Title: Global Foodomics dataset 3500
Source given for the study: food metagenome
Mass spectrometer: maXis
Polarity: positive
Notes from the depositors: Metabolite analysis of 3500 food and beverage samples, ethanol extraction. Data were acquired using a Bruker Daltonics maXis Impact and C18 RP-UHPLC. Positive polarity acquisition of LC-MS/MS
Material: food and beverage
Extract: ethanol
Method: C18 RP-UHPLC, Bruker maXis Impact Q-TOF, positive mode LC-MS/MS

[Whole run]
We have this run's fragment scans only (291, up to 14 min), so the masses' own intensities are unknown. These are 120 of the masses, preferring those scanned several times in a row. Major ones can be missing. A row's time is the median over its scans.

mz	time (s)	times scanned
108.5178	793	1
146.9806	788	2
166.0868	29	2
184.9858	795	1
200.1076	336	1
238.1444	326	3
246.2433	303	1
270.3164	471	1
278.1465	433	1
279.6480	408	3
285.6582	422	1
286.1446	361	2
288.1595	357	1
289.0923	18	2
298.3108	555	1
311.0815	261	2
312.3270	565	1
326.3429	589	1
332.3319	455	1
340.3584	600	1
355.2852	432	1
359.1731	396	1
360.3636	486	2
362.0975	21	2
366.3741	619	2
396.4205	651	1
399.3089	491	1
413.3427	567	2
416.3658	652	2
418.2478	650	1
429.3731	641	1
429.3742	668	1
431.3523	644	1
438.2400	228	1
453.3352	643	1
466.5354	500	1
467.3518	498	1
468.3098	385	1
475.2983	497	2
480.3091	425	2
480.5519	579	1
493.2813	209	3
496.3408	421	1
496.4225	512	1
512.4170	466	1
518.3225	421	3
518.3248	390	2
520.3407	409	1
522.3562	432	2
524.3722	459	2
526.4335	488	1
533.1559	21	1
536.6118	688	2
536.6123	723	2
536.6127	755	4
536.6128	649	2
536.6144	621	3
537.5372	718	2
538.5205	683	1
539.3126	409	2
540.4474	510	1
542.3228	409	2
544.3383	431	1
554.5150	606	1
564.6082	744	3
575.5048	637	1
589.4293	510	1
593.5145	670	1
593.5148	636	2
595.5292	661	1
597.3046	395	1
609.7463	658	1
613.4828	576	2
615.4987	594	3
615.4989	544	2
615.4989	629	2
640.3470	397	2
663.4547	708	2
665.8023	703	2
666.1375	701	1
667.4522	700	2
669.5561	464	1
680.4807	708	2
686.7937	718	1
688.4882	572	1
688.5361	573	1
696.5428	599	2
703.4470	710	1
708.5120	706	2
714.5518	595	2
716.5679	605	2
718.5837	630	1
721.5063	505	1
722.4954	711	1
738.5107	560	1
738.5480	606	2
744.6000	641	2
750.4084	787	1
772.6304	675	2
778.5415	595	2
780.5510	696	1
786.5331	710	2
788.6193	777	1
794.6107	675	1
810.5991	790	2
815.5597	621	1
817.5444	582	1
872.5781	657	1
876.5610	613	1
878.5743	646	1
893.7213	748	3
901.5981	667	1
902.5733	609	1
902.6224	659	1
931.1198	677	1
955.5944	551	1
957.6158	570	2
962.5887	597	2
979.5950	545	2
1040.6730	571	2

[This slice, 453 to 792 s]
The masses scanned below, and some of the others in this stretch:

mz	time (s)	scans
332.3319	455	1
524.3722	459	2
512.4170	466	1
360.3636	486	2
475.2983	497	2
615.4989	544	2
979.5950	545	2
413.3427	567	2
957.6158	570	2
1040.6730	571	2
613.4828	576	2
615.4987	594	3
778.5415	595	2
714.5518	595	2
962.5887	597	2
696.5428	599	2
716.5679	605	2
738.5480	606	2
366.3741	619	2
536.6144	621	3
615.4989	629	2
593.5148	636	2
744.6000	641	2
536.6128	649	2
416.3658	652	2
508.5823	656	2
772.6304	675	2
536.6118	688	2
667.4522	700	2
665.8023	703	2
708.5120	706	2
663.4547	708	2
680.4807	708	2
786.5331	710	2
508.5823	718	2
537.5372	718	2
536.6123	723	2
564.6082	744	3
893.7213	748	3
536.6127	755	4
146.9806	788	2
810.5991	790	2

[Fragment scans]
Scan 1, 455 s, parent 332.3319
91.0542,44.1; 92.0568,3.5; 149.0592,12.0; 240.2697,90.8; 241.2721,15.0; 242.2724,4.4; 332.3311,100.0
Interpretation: Benzyl-dimethyl-tetradecylammonium, CCCCCCCCCCCCCC[N+](C)(C)Cc1ccccc1 or a close isomer (C23H42N, [M]+). Confidence 0.96. Class: Benzene and substituted derivatives.
Peak formulas, by exact mass:
- 332.3311 C23H42N+ precursor
- 240.2697 C16H34N+ (C7H8 lost)
- 91.0542 C7H7+

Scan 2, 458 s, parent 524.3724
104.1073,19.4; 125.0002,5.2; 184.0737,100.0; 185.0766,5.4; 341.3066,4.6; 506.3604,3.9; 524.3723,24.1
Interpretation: Lipid: LPC 18:0 (C26H54NO7P, [M+H]+). The spectrum gives chain length, not branching or attachment site.
Peak formulas, by exact mass:
- 524.3723 C26H55NO7P+ precursor
- 341.3066 C21H41O3+ (C5H14NO4P lost)
- 184.0737 C5H15NO4P+
- 125.0002 C2H6O4P+
- 104.1073 C5H14NO+

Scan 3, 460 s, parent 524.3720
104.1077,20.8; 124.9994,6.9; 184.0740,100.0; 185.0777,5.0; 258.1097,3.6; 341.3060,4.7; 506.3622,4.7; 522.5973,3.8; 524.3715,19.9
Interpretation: Level 3: LPC 18:0 | C26H54NO7P | [M+H]+.
Peak formulas, by exact mass:
- 524.3715 C26H55NO7P+ precursor
- 506.3622 C26H53NO6P+ (H2O lost)
- 341.3060 C21H41O3+ (C5H14NO4P lost)
- 184.0740 C5H15NO4P+
- 124.9994 C2H6O4P+
- 104.1077 C5H14NO+

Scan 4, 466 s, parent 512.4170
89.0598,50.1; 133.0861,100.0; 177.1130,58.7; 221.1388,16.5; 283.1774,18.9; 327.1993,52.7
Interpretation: C26H58NO8+; most likely C26H54O8 as [M+NH4]+. No structure assigned. Confidence 0.93.
Peak formulas, by exact mass:
- 221.1388 C10H21O5+
- 177.1130 C8H17O4+
- 133.0861 C6H13O3+
- 89.0598 C4H9O2+
Ranked candidates for C26H54O8 [M+NH4]+:
- Dodecylheptaglycol, CCCCCCCCCCCCOCCOCCOCCOCCOCCOCCOCCO, p=0.38
- CCCCCCCCCCC(C)OCCOCCOCCOCCOCCOCCOCCO (in silico), p=0.04
- CCCCCCCC(CCCC)OCCOCCOCCOCCOCCOCCOCCO, p=0.04
- something else, p=0.54

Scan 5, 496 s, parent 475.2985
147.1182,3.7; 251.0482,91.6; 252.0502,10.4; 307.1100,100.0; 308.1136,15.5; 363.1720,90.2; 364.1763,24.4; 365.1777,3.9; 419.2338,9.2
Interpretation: C28H44O4P+; most likely C28H43O4P as [M+H]+. No structure assigned. Confidence 0.90.
Peak formulas, by exact mass:
- 363.1720 C20H28O4P+ (C8H16 lost)
- 307.1100 C16H20O4P+ (C12H24 lost)
- 251.0482 C12H12O4P+

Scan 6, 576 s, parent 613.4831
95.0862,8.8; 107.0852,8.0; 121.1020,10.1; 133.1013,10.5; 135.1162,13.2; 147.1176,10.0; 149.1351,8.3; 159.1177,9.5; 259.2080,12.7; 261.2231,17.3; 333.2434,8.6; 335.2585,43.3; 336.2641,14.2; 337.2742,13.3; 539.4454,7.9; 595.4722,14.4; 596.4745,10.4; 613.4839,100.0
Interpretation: C39H65O5+; most likely C39H64O5 as [M+H]+. No structure assigned. Confidence 0.94.
Peak formulas, by exact mass:
- 613.4839 C39H65O5+ precursor
- 595.4722 C39H63O4+ (H2O lost)
- 539.4454 C36H59O3+ (C3H6O2 lost)
- 337.2742 C21H37O3+
- 335.2585 C21H35O3+
- 333.2434 C21H33O3+
- 261.2231 C18H29O+
- 159.1177 C12H15+
- 147.1176 C11H15+
- 135.1162 C10H15+
- 133.1013 C10H13+
- 121.1020 C9H13+
- 107.0852 C8H11+
- 95.0862 C7H11+

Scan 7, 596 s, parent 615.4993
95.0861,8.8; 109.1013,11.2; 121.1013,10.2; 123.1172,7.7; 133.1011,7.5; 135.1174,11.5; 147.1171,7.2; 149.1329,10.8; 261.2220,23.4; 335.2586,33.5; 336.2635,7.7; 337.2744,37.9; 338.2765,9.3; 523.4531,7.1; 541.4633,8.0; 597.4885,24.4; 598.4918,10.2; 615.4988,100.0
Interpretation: Ion formula probably C39H67O5+.
Peak formulas, by exact mass:
- 615.4988 C39H67O5+ precursor
- 597.4885 C39H65O4+ (H2O lost)
- 541.4633 C36H61O3+ (C3H6O2 lost)
- 523.4531 C36H59O2+ (C3H8O3 lost)
- 337.2744 C21H37O3+
- 335.2586 C21H35O3+
- 261.2220 C18H29O+
- 149.1329 C11H17+
- 147.1171 C11H15+
- 135.1174 C10H15+
- 133.1011 C10H13+
- 123.1172 C9H15+
- 121.1013 C9H13+
- 109.1013 C8H13+
- 95.0861 C7H11+

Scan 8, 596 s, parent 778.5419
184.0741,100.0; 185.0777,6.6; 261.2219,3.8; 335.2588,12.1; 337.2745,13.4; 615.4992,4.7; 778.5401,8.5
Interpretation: phosphatidylcholine; PC 36:6; C44H76NO8P; [M+H]+.
Peak formulas, by exact mass:
- 778.5401 C44H77NO8P+ precursor
- 615.4992 C39H67O5+ (C5H10NO3P lost)
- 337.2745 C21H37O3+
- 335.2588 C21H35O3+
- 184.0741 C5H15NO4P+

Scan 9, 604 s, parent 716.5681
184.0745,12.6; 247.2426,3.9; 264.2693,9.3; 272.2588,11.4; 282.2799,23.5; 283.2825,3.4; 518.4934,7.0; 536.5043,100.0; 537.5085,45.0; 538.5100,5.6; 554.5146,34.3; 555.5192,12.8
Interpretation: C40H78NO9+; most likely C40H77NO9 as [M+H]+. No structure assigned. Confidence 0.99.
Peak formulas, by exact mass:
- 554.5146 C34H68NO4+ (C6H10O5 lost)
- 536.5043 C34H66NO3+ (C6H12O6 lost)
- 518.4934 C34H64NO2+ (C6H14O7 lost)
- 282.2799 C18H36NO+
- 272.2588 C16H34NO2+
- 264.2693 C18H34N+

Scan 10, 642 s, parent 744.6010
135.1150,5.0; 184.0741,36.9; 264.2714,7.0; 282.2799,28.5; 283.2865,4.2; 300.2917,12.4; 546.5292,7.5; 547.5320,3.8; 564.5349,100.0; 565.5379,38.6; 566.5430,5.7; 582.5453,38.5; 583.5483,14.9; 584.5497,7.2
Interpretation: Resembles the [M+H]+ spectrum of HexCer 36:0;O4 (m/z 762.6090); the precursor differs by -H2O. 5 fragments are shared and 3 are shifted. Ion formula C42H82NO9+. The link is tentative.
Peak formulas, by exact mass:
- 582.5453 C36H72NO4+ (C6H10O5 lost)
- 564.5349 C36H70NO3+ (C6H12O6 lost)
- 300.2917 C18H38NO2+
- 282.2799 C18H36NO+

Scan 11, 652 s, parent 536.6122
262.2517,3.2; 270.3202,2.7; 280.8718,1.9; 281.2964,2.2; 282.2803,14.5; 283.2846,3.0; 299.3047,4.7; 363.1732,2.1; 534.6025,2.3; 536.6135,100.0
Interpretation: Ion formula probably C37H78N+.

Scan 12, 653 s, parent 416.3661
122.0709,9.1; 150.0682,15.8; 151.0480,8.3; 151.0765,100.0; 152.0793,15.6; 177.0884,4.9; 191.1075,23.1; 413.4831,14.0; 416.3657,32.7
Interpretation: By mass alone: 151.0765 C9H11O2+. Formula candidates: C24H51NO2P+ 0.08.

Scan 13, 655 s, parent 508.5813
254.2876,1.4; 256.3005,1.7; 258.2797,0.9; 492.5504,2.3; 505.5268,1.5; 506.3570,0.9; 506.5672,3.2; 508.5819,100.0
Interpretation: The ion is C35H74N+. This scan alone may not settle the call.

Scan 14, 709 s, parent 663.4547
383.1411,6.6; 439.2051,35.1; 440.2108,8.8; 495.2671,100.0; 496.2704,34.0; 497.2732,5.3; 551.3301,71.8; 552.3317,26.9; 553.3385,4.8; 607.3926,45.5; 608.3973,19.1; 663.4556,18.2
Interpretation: Tris(2,4-di-tert-butylphenyl)phosphate, C42H63O4P, [M+H]+, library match (level 2). SMILES CC(C)(C)c1ccc(OP(=O)(Oc2ccc(C(C)(C)C)cc2C(C)(C)C)Oc2ccc(C(C)(C)C)cc2C(C)(C)C)c(C(C)(C)C)c1.
Peak formulas, by exact mass:
- 663.4556 C42H64O4P+ precursor
- 607.3926 C38H56O4P+ (C4H8 lost)
- 551.3301 C34H48O4P+ (C8H16 lost)
- 495.2671 C30H40O4P+ (C12H24 lost)
- 439.2051 C26H32O4P+
- 383.1411 C22H24O4P+

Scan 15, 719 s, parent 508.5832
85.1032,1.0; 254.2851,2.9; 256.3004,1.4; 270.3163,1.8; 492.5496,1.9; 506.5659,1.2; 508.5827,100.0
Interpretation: The ion is C35H74N+. Confidence 0.92.
Peak formulas, by exact mass:
- 508.5827 C35H74N+ precursor
- 270.3163 C18H40N+
- 256.3004 C17H38N+
- 254.2851 C17H36N+
Ranked candidates for C35H74N [M]+:
- dimethyl-octadecyl-pentadecylazanium, CCCCCCCCCCCCCCCCCC[N+](C)(C)CCCCCCCCCCCCCCC, p=0.09
- heptadecyl-hexadecyl-dimethylazanium, CCCCCCCCCCCCCCCCC[N+](C)(C)CCCCCCCCCCCCCCCC, p=0.04
- something else, p=0.87

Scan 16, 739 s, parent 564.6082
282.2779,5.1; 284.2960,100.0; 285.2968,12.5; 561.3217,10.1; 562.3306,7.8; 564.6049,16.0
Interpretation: C38H78NO+; most likely C38H77NO as [M+H]+. No structure assigned. Confidence 0.74.
Peak formulas, by exact mass:
- 564.6049 C38H78NO+ precursor
- 284.2960 C18H38NO+
Ranked candidates for C38H77NO [M+H]+:
- CCCCCCCCCCCCCCCCCCCCNC(=O)CCCCCCCCCCCCCCCCC (in silico), p=0.14
- something else, p=0.86

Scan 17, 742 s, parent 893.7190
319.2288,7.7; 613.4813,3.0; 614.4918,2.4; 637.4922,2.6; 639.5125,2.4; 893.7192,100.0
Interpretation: Ion formula probably C55H98NaO7+.
Peak formulas, by exact mass:
- 893.7192 C55H98NaO7+ precursor
- 613.4813 C37H66NaO5+
- 319.2288 C20H31O3+

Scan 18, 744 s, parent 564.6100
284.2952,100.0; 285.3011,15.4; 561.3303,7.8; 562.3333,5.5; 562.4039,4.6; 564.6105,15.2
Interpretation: C38H78NO+; most likely C38H77NO as [M+H]+. No structure assigned. Confidence 0.74.
Peak formulas, by exact mass:
- 564.6105 C38H78NO+ precursor
- 284.2952 C18H38NO+
Ranked candidates for C38H77NO [M+H]+:
- CCCCCCCCCCCCCCCCCCCCNC(=O)CCCCCCCCCCCCCCCCC (in silico), p=0.14
- something else, p=0.86

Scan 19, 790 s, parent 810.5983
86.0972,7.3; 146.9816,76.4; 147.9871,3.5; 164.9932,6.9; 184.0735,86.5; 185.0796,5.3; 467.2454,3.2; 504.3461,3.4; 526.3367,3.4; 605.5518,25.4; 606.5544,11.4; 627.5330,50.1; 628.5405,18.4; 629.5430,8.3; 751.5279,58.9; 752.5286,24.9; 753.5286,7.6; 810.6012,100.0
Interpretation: The ion is C44H86NNaO8P+. Confidence 0.95.
Peak formulas, by exact mass:
- 810.6012 C44H86NNaO8P+ precursor
- 751.5279 C41H77NaO8P+ (C3H9N lost)
- 628.5405 C35H76NNaO4P+ (C9H10O4 lost)
- 627.5330 C39H72NaO4+ (C5H14NO4P lost)
- 164.9932 C2H7NaO5P+
- 146.9816 C2H5NaO4P+
- 86.0972 C5H12N+

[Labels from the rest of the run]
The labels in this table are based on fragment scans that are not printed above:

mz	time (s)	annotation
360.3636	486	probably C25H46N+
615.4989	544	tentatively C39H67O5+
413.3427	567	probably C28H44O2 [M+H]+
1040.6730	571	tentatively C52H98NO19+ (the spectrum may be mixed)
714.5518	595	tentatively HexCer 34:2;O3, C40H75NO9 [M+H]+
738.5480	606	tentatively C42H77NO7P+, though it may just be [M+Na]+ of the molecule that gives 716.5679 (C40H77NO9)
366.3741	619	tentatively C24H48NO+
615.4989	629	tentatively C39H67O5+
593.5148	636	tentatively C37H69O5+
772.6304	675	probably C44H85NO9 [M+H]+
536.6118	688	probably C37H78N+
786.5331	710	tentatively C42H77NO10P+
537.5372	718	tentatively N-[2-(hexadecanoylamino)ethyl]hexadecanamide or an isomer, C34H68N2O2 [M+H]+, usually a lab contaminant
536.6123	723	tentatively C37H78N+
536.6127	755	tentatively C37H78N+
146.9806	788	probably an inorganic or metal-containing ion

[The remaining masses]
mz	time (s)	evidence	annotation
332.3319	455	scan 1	Benzyl-dimethyl-tetradecylammonium or an isomer, C23H42N [M]+, usually a lab contaminant
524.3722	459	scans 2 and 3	LPC 18:0, C26H54NO7P [M+H]+
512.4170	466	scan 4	probably C26H54O8 [M+NH4]+
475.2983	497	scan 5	probably C28H43O4P [M+H]+
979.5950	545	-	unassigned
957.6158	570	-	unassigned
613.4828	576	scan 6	probably C39H64O5 [M+H]+
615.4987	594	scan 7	tentatively C39H67O5+
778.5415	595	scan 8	PC 36:6, C44H76NO8P [M+H]+
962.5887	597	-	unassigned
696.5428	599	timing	probably [M+H-H2O]+ of the molecule that gives 714.5518 (tentatively HexCer 34:2;O3)
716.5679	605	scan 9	probably C40H77NO9 [M+H]+
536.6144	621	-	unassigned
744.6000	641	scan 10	C42H82NO9+
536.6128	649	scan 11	tentatively C37H78N+
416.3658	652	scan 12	unassigned
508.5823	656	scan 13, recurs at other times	probably C35H74N+ (perhaps background, or a peak's tail)
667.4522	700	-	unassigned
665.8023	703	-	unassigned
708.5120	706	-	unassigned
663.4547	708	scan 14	putatively Tris(2,4-di-tert-butylphenyl)phosphate, C42H63O4P [M+H]+, usually a lab contaminant
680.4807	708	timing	probably [M+NH4]+ of the molecule that gives 663.4547 (putatively Tris(2,4-di-tert-butylphenyl)phosphate), usually a lab contaminant
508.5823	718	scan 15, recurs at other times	C35H74N+ (perhaps background, or a peak's tail)
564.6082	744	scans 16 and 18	probably C38H77NO [M+H]+
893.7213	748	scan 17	tentatively C55H98NaO7+
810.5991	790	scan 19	C44H86NNaO8P+

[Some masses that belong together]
- At 595 s, 2 masses probably come from one molecule, tentatively HexCer 34:2;O3 (C40H75NO9): 714.5518 [M+H]+ and 696.5428 [M+H-H2O]+.
- At 708 s, 2 masses probably come from one molecule, putatively Tris(2,4-di-tert-butylphenyl)phosphate (C42H63O4P), usually a lab contaminant: 663.4547 [M+H]+ and 680.4807 [M+NH4]+.